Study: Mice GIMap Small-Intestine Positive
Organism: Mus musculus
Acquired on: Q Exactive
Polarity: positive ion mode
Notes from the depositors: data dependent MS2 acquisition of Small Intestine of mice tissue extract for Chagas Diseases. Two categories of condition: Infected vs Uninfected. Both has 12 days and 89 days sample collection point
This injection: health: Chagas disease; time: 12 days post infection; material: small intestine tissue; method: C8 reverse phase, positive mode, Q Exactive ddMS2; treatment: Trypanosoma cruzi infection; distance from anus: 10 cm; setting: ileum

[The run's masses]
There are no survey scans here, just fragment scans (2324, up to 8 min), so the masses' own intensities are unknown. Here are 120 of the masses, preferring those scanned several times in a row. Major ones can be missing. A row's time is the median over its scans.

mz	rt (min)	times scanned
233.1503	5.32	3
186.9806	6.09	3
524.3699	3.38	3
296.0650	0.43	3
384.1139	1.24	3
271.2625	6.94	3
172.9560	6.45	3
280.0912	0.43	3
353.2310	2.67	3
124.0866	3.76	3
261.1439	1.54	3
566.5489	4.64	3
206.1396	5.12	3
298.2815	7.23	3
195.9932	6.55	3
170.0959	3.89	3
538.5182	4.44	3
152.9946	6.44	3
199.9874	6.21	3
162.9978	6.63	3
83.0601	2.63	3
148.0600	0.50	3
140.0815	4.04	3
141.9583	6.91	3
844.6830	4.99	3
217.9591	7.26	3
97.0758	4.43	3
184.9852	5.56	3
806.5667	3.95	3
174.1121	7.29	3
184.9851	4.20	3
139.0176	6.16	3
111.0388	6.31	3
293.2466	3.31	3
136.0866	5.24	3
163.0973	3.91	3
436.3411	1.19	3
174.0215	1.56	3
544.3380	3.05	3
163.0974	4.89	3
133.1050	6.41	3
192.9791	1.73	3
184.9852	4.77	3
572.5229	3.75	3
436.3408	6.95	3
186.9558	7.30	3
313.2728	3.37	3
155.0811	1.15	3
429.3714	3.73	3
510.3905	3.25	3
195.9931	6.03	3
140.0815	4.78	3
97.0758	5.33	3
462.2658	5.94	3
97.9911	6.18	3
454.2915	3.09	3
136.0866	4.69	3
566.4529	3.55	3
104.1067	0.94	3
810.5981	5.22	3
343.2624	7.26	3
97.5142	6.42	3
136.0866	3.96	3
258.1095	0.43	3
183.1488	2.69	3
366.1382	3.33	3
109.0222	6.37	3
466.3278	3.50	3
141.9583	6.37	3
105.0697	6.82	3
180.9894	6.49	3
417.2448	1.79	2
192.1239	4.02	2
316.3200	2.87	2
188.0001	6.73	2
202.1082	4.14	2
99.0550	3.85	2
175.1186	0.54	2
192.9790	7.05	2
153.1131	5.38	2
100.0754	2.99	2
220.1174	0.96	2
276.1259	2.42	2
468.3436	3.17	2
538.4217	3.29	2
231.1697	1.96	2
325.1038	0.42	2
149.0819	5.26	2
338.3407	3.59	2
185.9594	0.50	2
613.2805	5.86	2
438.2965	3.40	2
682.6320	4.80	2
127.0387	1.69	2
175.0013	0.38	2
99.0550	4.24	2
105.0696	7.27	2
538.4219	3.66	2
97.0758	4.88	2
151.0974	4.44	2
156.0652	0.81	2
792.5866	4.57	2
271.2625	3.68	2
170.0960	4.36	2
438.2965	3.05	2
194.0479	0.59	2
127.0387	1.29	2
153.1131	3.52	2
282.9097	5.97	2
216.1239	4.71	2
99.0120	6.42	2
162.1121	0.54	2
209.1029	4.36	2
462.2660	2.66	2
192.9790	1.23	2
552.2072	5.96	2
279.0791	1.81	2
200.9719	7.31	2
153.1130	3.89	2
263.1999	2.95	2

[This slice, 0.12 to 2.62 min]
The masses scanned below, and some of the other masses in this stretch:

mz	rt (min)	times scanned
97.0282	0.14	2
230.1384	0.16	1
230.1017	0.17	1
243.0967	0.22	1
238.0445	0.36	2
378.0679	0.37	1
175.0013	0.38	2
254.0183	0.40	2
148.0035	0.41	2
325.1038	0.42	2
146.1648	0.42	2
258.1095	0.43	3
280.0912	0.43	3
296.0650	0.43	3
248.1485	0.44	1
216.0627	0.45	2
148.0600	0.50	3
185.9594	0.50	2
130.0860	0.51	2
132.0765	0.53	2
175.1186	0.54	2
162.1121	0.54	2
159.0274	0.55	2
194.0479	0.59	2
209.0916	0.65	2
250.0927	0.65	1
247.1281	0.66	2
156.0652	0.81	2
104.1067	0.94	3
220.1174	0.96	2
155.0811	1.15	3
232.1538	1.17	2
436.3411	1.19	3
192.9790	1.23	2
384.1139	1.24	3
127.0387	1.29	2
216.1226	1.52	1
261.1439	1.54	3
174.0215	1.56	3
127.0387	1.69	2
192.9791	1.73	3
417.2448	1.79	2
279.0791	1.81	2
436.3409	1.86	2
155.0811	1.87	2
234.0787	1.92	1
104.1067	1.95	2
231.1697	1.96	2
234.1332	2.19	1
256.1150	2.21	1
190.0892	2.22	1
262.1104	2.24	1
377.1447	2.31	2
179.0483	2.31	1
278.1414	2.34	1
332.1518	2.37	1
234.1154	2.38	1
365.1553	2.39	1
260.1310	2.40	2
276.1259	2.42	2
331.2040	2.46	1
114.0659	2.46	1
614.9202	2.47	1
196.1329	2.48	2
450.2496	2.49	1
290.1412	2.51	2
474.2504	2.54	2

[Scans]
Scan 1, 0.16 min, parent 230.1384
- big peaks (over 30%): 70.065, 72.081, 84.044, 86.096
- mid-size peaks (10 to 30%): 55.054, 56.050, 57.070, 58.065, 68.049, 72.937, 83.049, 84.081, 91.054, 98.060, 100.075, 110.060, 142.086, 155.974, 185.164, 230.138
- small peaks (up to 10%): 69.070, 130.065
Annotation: C11H20NO4+; most likely C11H19NO4 as [M+H]+. No structure assigned.
Annotated peaks: 55.054: C4H7+; 56.050: C3H6N+; 57.070: C4H9+; 58.065: C3H8N+; 68.049: C4H6N+; 69.070: C5H9+; 70.065: C4H8N+; 72.081: C4H10N+; 83.049: C5H7O+; 84.044: C4H6NO+; 84.081: C5H10N+; 86.096: C5H12N+; 91.054: C7H7+; 98.060: C5H8NO+; 100.075: C5H10NO+; 110.060: C6H8NO+; 130.065: C9H8N+; 142.086: C7H12NO2+ (C4H8O2 lost); 230.138: C11H20NO4+ precursor

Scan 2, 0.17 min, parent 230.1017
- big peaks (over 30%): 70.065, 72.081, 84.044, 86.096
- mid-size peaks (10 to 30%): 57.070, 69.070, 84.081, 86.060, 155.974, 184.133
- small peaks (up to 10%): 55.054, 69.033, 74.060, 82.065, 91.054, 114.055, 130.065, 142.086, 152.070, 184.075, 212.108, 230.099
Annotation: Composition C10H16NO5+; not identified further.
Annotated peaks: 55.054: C4H7+; 57.070: C4H9+; 69.033: C4H5O+; 69.070: C5H9+; 70.065: C4H8N+; 72.081: C4H10N+; 74.060: C3H8NO+; 82.065: C5H8N+; 84.044: C4H6NO+; 84.081: C5H10N+; 86.060: C4H8NO+; 86.096: C5H12N+; 91.054: C7H7+; 114.055: C5H8NO2+; 130.065: C9H8N+; 142.086: C7H12NO2+ (C3H4O3 lost); 152.070: C8H10NO2+ (C2H6O3 lost); 230.099: C10H16NO5+ precursor

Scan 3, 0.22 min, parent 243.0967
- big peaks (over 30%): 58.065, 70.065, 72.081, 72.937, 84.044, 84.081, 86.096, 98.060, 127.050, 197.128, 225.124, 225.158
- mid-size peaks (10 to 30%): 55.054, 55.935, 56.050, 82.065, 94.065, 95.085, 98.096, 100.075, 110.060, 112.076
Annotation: Best ion formula, uncertain: C10H15N2O5+.
Annotated peaks: 55.054: C4H7+; 56.050: C3H6N+; 58.065: C3H8N+; 70.065: C4H8N+; 72.081: C4H10N+; 82.065: C5H8N+; 84.044: C4H6NO+; 84.081: C5H10N+; 86.096: C5H12N+; 94.065: C6H8N+; 95.085: C7H11+; 98.060: C5H8NO+; 98.096: C6H12N+; 100.075: C5H10NO+; 110.060: C6H8NO+; 112.076: C6H10NO+; 127.050: C5H7N2O2+

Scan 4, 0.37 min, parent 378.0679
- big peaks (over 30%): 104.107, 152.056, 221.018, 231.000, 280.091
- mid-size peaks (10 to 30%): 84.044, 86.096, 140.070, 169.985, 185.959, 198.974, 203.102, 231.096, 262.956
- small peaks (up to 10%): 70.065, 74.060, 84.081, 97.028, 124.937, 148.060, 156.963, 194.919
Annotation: Neutral losses: H3PO4 to 280.091. Small ions: 140.070 C7H10NO2+, 104.107 C5H14NO+, 86.096 C5H12N+, 84.081 C5H10N+, 84.044 C4H6NO+, 74.060 C3H8NO+, 70.065 C4H8N+.

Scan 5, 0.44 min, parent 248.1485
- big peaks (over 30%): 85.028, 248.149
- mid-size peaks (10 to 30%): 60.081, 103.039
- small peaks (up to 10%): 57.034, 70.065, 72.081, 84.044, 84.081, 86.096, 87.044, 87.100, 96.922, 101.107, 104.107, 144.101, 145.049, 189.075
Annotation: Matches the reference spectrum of CAR 4:0;O: C11H21NO5, ion [M+H]+.
Annotated peaks: 60.081: C3H10N+; 85.028: C4H5O2+; 103.039: C4H7O3+; 144.101: C7H14NO2+; 189.075: C8H13O5+ (C3H9N lost); 248.149: C11H22NO5+ precursor

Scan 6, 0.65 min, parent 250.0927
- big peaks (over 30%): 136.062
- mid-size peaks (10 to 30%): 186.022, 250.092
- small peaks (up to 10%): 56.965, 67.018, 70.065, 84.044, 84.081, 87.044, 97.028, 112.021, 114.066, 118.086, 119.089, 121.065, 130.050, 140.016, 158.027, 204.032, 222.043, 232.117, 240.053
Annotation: Composition C10H12N5O3+; not identified further. Another ion of the same compound would help confirm this.
Annotated peaks: 84.044: C4H6NO+; 114.066: C4H8N3O+; 136.062: C5H6N5+; 250.092: C10H12N5O3+ precursor

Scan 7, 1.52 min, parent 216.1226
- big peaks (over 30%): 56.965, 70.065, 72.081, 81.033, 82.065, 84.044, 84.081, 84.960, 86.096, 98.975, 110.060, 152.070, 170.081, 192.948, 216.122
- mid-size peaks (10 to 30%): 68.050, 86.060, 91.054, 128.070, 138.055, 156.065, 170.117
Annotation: C10H18NO4+; most likely C10H17NO4 as [M+H]+. No structure assigned.
Annotated peaks: 68.050: C4H6N+; 70.065: C4H8N+; 72.081: C4H10N+; 81.033: C5H5O+; 82.065: C5H8N+; 84.044: C4H6NO+; 84.081: C5H10N+; 86.060: C4H8NO+; 86.096: C5H12N+; 91.054: C7H7+; 110.060: C6H8NO+; 128.070: C6H10NO2+ (C4H8O2 lost); 138.055: C7H8NO2+; 152.070: C8H10NO2+; 156.065: C7H10NO3+ (C3H8O lost); 170.081: C8H12NO3+ (C2H6O lost); 170.117: C9H16NO2+ (CH2O2 lost); 216.122: C10H18NO4+ precursor

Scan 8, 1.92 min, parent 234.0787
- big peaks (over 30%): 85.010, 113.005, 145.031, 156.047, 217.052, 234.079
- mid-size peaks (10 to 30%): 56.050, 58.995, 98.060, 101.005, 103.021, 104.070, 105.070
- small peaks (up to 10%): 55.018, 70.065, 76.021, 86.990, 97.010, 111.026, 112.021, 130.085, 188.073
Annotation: Composition C9H16NO4S+; not identified further.
Annotated peaks: 55.018: C3H3O+; 56.050: C3H6N+; 58.995: C2H3S+; 70.065: C4H8N+; 76.021: C2H6NS+; 85.010: C4H5S+; 86.990: C3H3OS+; 97.010: C5H5S+; 98.060: C5H8NO+; 101.005: C4H5OS+; 103.021: C4H7OS+; 104.070: C4H10NO2+; 105.070: C8H9+; 111.026: C6H7S+; 112.021: C5H6NS+; 113.005: C5H5OS+; 130.085: C6H12NO2+; 145.031: C6H9O2S+ (C3H7NO2 lost); 156.047: C7H10NOS+ (C2H6O3 lost); 188.073: C8H14NO2S+ (CH2O2 lost); 217.052: C9H13O4S+ (NH3 lost); 234.079: C9H16NO4S+ precursor

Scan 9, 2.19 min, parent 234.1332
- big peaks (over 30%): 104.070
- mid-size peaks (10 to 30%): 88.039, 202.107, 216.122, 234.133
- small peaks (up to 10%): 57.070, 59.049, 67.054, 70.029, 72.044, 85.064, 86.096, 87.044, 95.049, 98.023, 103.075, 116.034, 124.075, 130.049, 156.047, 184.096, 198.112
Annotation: Tentatively Methyl pantothenate, COC(=O)CCNC(=O)C(O)C(C)(C)CO (C10H19NO5, [M+H]+).
Annotated peaks: 67.054: C5H7+; 72.044: C3H6NO+; 85.064: C5H9O+; 87.044: C4H7O2+; 88.039: C3H6NO2+; 104.070: C4H10NO2+; 124.075: C7H10NO+; 130.049: C5H8NO3+; 184.096: C9H14NO3+; 202.107: C9H16NO4+ (CH4O lost); 216.122: C10H18NO4+ (H2O lost); 234.133: C10H20NO5+ precursor
Chance of each structure for C10H19NO5 [M+H]+: Methyl pantothenate, COC(=O)CCNC(=O)C(O)C(C)(C)CO, p=0.65; something else, p=0.35

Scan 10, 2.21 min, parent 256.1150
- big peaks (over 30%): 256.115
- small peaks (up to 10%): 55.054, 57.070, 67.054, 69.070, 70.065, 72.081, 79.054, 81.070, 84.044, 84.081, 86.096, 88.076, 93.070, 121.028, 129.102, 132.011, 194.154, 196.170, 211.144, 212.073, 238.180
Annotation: Elutes with scan 9, and together they fit one molecule, C10H19NO5, as [M+H]+ there and [M+Na]+ here. So this ion is probably C10H19NNaO5+.
Annotated peaks: 55.054: C4H7+; 57.070: C4H9+; 67.054: C5H7+; 69.070: C5H9+; 70.065: C4H8N+; 72.081: C4H10N+; 79.054: C6H7+; 81.070: C6H9+; 84.044: C4H6NO+; 84.081: C5H10N+; 86.096: C5H12N+; 88.076: C4H10NO+; 93.070: C7H9+; 121.028: C7H5O2+; 256.115: C10H19NNaO5+ precursor

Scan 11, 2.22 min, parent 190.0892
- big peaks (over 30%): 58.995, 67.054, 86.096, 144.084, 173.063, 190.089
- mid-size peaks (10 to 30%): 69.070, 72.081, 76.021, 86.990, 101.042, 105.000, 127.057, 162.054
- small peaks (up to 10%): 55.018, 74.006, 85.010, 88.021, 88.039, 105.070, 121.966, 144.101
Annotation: C8H16NO2S+; most likely C8H15NO2S as [M+H]+. No structure assigned.
Annotated peaks: 55.018: C3H3O+; 58.995: C2H3S+; 67.054: C5H7+; 69.070: C5H9+; 72.081: C4H10N+; 74.006: C2H4NS+; 76.021: C2H6NS+; 85.010: C4H5S+; 86.096: C5H12N+; 86.990: C3H3OS+; 88.021: C3H6NS+; 88.039: C3H6NO2+; 101.042: C5H9S+ (C3H7NO2 lost); 105.000: C3H5O2S+ (C5H11N lost); 105.070: C8H9+; 127.057: C7H11S+ (CH5NO2 lost); 144.084: C7H14NS+ (CH2O2 lost); 144.101: C7H14NO2+ (CH2S lost); 173.063: C8H13O2S+ (NH3 lost); 190.089: C8H16NO2S+ precursor

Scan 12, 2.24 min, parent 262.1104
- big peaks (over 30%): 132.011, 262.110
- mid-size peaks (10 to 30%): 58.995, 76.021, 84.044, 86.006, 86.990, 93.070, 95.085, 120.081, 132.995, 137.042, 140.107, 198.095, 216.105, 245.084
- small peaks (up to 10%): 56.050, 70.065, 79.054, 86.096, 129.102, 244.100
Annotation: C11H20NO4S+; most likely C11H19NO4S as [M+H]+. No structure assigned. Likely class: Carboxylic acids and derivatives.
Annotated peaks: 56.050: C3H6N+; 58.995: C2H3S+; 70.065: C4H8N+; 76.021: C2H6NS+; 79.054: C6H7+; 84.044: C4H6NO+; 86.006: C3H4NS+; 86.096: C5H12N+; 86.990: C3H3OS+; 93.070: C7H9+; 95.085: C7H11+; 120.081: C8H10N+; 132.011: C4H6NO2S+; 132.995: C4H5O3S+; 137.042: C8H9S+; 140.107: C8H14NO+; 198.095: C10H16NOS+ (CH2O2 + H2O lost); 216.105: C10H18NO2S+ (CH2O2 lost); 244.100: C11H18NO3S+ (H2O lost); 245.084: C11H17O4S+ (NH3 lost); 262.110: C11H20NO4S+ precursor
Chance of each structure for C11H19NO4S [M+H]+: O=C(O)CCCCCCC1NC(C(=O)O)CS1 (in silico), p=0.18; something else, p=0.82

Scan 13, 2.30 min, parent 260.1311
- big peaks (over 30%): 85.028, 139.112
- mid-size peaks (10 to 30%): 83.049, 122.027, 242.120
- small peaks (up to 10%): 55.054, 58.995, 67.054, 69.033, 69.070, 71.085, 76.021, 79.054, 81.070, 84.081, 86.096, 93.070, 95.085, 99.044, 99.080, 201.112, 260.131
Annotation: Best ion formula, uncertain: C12H22NO3S+.
Annotated peaks: 55.054: C4H7+; 58.995: C2H3S+; 67.054: C5H7+; 69.070: C5H9+; 71.085: C5H11+; 76.021: C2H6NS+; 79.054: C6H7+; 83.049: C5H7O+; 84.081: C5H10N+; 85.028: C4H5O2+; 86.096: C5H12N+; 93.070: C7H9+; 95.085: C7H11+; 99.044: C5H7O2+; 122.027: C3H8NO2S+; 139.112: C9H15O+; 242.120: C12H20NO2S+ (H2O lost); 260.131: C12H22NO3S+ precursor

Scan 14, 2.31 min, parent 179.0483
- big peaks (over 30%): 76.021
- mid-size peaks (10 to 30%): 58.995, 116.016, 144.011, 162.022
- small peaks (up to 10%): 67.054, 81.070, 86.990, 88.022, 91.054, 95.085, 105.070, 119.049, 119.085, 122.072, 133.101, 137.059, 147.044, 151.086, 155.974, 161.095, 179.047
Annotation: Putatively Cys-gly (C5H10N2O3S, [M+H]+): NC(CS)C(O)=NCC(=O)O.
Annotated peaks: 58.995: C2H3S+; 67.054: C5H7+; 76.021: C2H6NS+; 86.990: C3H3OS+ (C2H8N2O2 lost); 116.016: C4H6NOS+ (CH5NO2 lost); 144.011: C5H6NO2S+ (H2O + NH3 lost); 162.022: C5H8NO3S+ (NH3 lost); 179.047: C5H11N2O3S+ precursor

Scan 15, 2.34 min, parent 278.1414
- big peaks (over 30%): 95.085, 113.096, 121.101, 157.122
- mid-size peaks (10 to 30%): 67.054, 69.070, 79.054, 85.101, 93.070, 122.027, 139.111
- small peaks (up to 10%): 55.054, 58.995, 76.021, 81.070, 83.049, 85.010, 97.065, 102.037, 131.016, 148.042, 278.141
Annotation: Best ion formula, uncertain: C12H24NO4S+.
Annotated peaks: 55.054: C4H7+; 58.995: C2H3S+; 67.054: C5H7+; 69.070: C5H9+; 76.021: C2H6NS+; 79.054: C6H7+; 81.070: C6H9+; 83.049: C5H7O+; 85.010: C4H5S+; 85.101: C6H13+; 93.070: C7H9+; 95.085: C7H11+; 97.065: C6H9O+; 102.037: C4H8NS+; 113.096: C7H13O+; 121.101: C9H13+; 122.027: C3H8NO2S+; 131.016: C5H7O2S+; 139.111: C9H15O+; 148.042: C5H10NO2S+; 157.122: C9H17O2+; 278.141: C12H24NO4S+ precursor
Chance of each structure for C12H23NO4S [M+H]+: S-(4-hydroxynonanal-3-yl)-cysteine, CCCCCC(O)C(CC=O)SCC(N)C(=O)O, p=0.40; something else, p=0.60

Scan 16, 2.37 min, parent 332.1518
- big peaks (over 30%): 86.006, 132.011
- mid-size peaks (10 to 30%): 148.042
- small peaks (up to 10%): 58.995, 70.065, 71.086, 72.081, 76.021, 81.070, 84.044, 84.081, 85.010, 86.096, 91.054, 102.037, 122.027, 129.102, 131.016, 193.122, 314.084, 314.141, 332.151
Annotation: C15H26NO5S+; most likely C15H25NO5S as [M+H]+. No structure assigned.
Annotated peaks: 58.995: C2H3S+; 86.006: C3H4NS+; 86.096: C5H12N+; 132.011: C4H6NO2S+; 148.042: C5H10NO2S+; 314.141: C15H24NO4S+ (H2O lost); 332.151: C15H26NO5S+ precursor

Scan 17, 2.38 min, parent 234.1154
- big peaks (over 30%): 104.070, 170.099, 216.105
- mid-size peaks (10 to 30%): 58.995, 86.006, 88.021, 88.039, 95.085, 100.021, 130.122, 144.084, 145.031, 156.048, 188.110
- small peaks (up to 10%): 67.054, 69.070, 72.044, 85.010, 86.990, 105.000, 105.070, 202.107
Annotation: C10H20NO3S+; most likely C10H19NO3S as [M+H]+. No structure assigned. Likely class: Carboxylic acids and derivatives.
Annotated peaks: 58.995: C2H3S+; 67.054: C5H7+; 69.070: C5H9+; 72.044: C3H6NO+; 85.010: C4H5S+; 86.006: C3H4NS+; 86.990: C3H3OS+; 88.021: C3H6NS+; 88.039: C3H6NO2+; 95.085: C7H11+; 100.021: C4H6NS+; 104.070: C4H10NO2+; 105.000: C3H5O2S+; 105.070: C8H9+; 130.122: C7H16NO+; 144.084: C7H14NS+ (C3H6O3 lost); 145.031: C6H9O2S+ (C4H11NO lost); 156.048: C7H10NOS+; 170.099: C9H16NS+ (CH2O2 + H2O lost); 188.110: C9H18NOS+ (CH2O2 lost); 216.105: C10H18NO2S+ (H2O lost)
Chance of each structure for C10H19NO3S [M+H]+: CCCCCC(O)C1NC(C(=O)O)CS1 (in silico), p=0.16; CCCCC(O)CC1NC(C(=O)O)CS1 (in silico), p=0.03; something else, p=0.81

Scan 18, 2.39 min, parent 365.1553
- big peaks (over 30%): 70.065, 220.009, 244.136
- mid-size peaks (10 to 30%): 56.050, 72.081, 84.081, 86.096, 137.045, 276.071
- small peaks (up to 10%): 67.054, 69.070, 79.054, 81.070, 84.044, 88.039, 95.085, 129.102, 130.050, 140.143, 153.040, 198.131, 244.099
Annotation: Small ions: 140.143 C9H18N+, 137.045 C5H5N4O+, 129.102 C6H13N2O+, 95.085 C7H11+, 88.039 C3H6NO2+, 86.096 C5H12N+, 84.081 C5H10N+, 84.044 C4H6NO+, 81.070 C6H9+, 79.054 C6H7+, 72.081 C4H10N+, 70.065 C4H8N+, 67.054 C5H7+, 56.050 C3H6N+. Formula candidates: C15H29N2O4S2+, score 0.36.

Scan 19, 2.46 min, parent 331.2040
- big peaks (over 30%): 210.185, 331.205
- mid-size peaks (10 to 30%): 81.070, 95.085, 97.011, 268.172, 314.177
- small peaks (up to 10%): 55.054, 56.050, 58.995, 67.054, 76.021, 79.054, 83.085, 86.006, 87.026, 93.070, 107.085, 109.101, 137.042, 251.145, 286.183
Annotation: C16H31N2O3S+; most likely C16H30N2O3S as [M+H]+. No structure assigned.
Annotated peaks: 55.054: C4H7+; 56.050: C3H6N+; 58.995: C2H3S+; 67.054: C5H7+; 76.021: C2H6NS+; 79.054: C6H7+; 81.070: C6H9+; 83.085: C6H11+; 86.006: C3H4NS+; 87.026: C4H7S+; 93.070: C7H9+; 95.085: C7H11+; 97.011: C5H5S+; 107.085: C8H11+; 109.101: C8H13+; 137.042: C8H9S+; 210.185: C13H24NO+; 251.145: C15H23OS+; 268.172: C15H26NOS+ (CH5NO2 lost); 286.183: C15H28NO2S+ (CH3NO lost); 314.177: C16H28NO3S+ (NH3 lost); 331.205: C16H31N2O3S+ precursor

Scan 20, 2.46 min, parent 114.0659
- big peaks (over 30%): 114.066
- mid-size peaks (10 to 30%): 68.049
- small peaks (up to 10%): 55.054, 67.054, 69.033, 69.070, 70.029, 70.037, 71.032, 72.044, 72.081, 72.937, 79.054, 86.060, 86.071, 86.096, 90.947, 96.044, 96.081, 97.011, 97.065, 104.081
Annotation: Composition C4H8N3O+; not identified further.

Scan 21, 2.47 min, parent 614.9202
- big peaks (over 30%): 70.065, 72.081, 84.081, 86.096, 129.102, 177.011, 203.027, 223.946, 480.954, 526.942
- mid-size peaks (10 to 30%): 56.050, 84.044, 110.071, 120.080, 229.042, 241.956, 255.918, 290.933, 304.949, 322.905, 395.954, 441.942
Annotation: Small ions: 129.102 C6H13N2O+, 120.080 C8H10N+, 110.071 C5H8N3+, 86.096 C5H12N+, 84.081 C5H10N+, 84.044 C4H6NO+, 72.081 C4H10N+, 70.065 C4H8N+, 56.050 C3H6N+.

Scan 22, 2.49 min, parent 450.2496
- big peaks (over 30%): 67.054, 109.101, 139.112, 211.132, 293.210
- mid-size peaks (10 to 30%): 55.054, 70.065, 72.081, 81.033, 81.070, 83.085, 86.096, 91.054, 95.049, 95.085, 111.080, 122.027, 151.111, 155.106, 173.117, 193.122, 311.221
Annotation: Best ion formula, uncertain: C21H40NO7S+.
Annotated peaks: 55.054: C4H7+; 67.054: C5H7+; 70.065: C4H8N+; 72.081: C4H10N+; 81.033: C5H5O+; 81.070: C6H9+; 83.085: C6H11+; 86.096: C5H12N+; 91.054: C7H7+; 95.049: C6H7O+; 95.085: C7H11+; 109.101: C8H13+; 111.080: C7H11O+; 122.027: C3H8NO2S+; 139.112: C9H15O+; 151.111: C10H15O+; 155.106: C9H15O2+; 173.117: C9H17O3+; 193.122: C12H17O2+; 211.132: C12H19O3+; 293.210: C18H29O3+; 311.221: C18H31O4+
Chance of each structure for C21H39NO7S [M+H]+: CCCCCC(O)C(CC(=O)C(O)CCCCCCCC(=O)O)SCC(N)C(=O)O (in silico), p=0.15; something else, p=0.85

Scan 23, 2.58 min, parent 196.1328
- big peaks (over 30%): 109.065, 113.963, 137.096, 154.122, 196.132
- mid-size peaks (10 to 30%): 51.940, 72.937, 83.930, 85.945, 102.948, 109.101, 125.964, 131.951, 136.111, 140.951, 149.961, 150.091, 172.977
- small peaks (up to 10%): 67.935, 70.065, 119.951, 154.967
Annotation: Composition C11H18NO2+; not identified further. A better scan would help confirm this.
Annotated peaks: 70.065: C4H8N+; 109.065: C7H9O+ (C4H9NO lost); 109.101: C8H13+ (C3H5NO2 lost); 136.111: C9H14N+ (C2H4O2 lost); 137.096: C9H13O+ (C2H5NO lost); 150.091: C9H12NO+ (C2H6O lost); 154.122: C9H16NO+ (C2H2O lost); 196.132: C11H18NO2+ precursor

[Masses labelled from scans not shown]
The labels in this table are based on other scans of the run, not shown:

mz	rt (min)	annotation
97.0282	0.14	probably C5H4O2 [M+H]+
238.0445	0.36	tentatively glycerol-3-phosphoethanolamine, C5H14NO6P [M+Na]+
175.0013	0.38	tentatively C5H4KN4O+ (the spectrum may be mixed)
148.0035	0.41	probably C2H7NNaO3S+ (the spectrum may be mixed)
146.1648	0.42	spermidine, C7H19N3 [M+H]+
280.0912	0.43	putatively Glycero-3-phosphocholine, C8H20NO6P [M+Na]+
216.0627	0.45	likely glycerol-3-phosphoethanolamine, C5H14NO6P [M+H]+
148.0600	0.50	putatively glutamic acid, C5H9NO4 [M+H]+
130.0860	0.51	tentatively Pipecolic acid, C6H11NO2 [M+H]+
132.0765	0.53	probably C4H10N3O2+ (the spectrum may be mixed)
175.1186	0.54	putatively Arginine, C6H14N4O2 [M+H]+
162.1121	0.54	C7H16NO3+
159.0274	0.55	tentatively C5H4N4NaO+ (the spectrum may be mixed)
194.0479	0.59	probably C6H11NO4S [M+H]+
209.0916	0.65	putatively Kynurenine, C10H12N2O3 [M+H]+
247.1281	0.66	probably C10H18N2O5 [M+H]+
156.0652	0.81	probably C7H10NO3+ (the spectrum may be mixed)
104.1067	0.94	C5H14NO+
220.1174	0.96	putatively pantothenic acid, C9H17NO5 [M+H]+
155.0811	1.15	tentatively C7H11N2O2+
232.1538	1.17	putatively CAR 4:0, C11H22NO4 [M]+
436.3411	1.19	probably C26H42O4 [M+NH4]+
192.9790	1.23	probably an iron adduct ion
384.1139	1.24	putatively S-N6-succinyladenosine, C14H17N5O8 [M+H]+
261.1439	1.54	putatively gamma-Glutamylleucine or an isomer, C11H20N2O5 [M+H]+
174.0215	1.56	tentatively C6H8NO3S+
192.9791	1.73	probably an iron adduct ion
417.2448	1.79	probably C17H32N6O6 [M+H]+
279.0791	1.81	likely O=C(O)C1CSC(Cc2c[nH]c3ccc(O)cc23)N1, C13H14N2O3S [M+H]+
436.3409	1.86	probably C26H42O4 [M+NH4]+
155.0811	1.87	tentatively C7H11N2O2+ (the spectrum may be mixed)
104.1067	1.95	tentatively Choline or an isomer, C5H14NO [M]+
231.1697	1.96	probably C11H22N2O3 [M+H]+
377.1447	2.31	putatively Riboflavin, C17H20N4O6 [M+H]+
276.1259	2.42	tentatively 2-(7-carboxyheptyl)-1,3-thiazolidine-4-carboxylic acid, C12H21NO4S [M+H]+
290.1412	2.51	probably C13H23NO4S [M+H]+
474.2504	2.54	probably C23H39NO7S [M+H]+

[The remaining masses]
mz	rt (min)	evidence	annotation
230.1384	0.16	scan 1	probably C11H19NO4 [M+H]+
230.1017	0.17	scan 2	C10H16NO5+
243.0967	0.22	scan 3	tentatively C10H15N2O5+
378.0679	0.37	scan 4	no label
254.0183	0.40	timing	probably [M+K]+ of the molecule that gives 216.0627 (likely glycerol-3-phosphoethanolamine)
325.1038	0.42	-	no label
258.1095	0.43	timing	probably [M+H]+ of the molecule that gives 280.0912 (putatively Glycero-3-phosphocholine)
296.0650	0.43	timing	probably [M+K]+ of the molecule that gives 280.0912 (putatively Glycero-3-phosphocholine)
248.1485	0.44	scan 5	putatively CAR 4:0;O, C11H21NO5 [M+H]+
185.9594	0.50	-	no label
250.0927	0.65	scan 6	probably C10H12N5O3+
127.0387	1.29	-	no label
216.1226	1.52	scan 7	probably C10H17NO4 [M+H]+
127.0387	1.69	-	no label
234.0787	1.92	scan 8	C9H16NO4S+
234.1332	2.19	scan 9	tentatively Methyl pantothenate, C10H19NO5 [M+H]+
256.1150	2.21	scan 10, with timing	probably [M+Na]+ of the molecule that gives 234.1332 (tentatively Methyl pantothenate)
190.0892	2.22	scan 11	probably C8H15NO2S [M+H]+
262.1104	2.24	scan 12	probably C11H19NO4S [M+H]+
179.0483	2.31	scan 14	putatively Cys-gly, C5H10N2O3S [M+H]+
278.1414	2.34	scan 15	tentatively C12H24NO4S+
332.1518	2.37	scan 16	probably C15H25NO5S [M+H]+
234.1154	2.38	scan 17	probably C10H19NO3S [M+H]+
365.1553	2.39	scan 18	no label
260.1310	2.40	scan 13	tentatively C12H22NO3S+
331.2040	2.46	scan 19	probably C16H30N2O3S [M+H]+
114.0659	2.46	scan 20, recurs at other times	probably C4H8N3O+ (perhaps background, or a peak's tail)
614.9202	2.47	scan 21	no label
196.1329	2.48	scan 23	probably C11H18NO2+
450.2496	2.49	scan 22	tentatively C21H40NO7S+

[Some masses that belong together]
- At 0.43 min, 3 masses probably come from one molecule, putatively Glycero-3-phosphocholine (C8H20NO6P): 280.0912 [M+Na]+, 258.1095 [M+H]+ and 296.0650 [M+K]+.
- At 0.45 min, 2 masses probably come from one molecule, likely glycerol-3-phosphoethanolamine (C5H14NO6P): 216.0627 [M+H]+ and 254.0183 [M+K]+.
- At 2.19 min, 2 masses probably come from one molecule, tentatively Methyl pantothenate (C10H19NO5): 234.1332 [M+H]+ and 256.1150 [M+Na]+.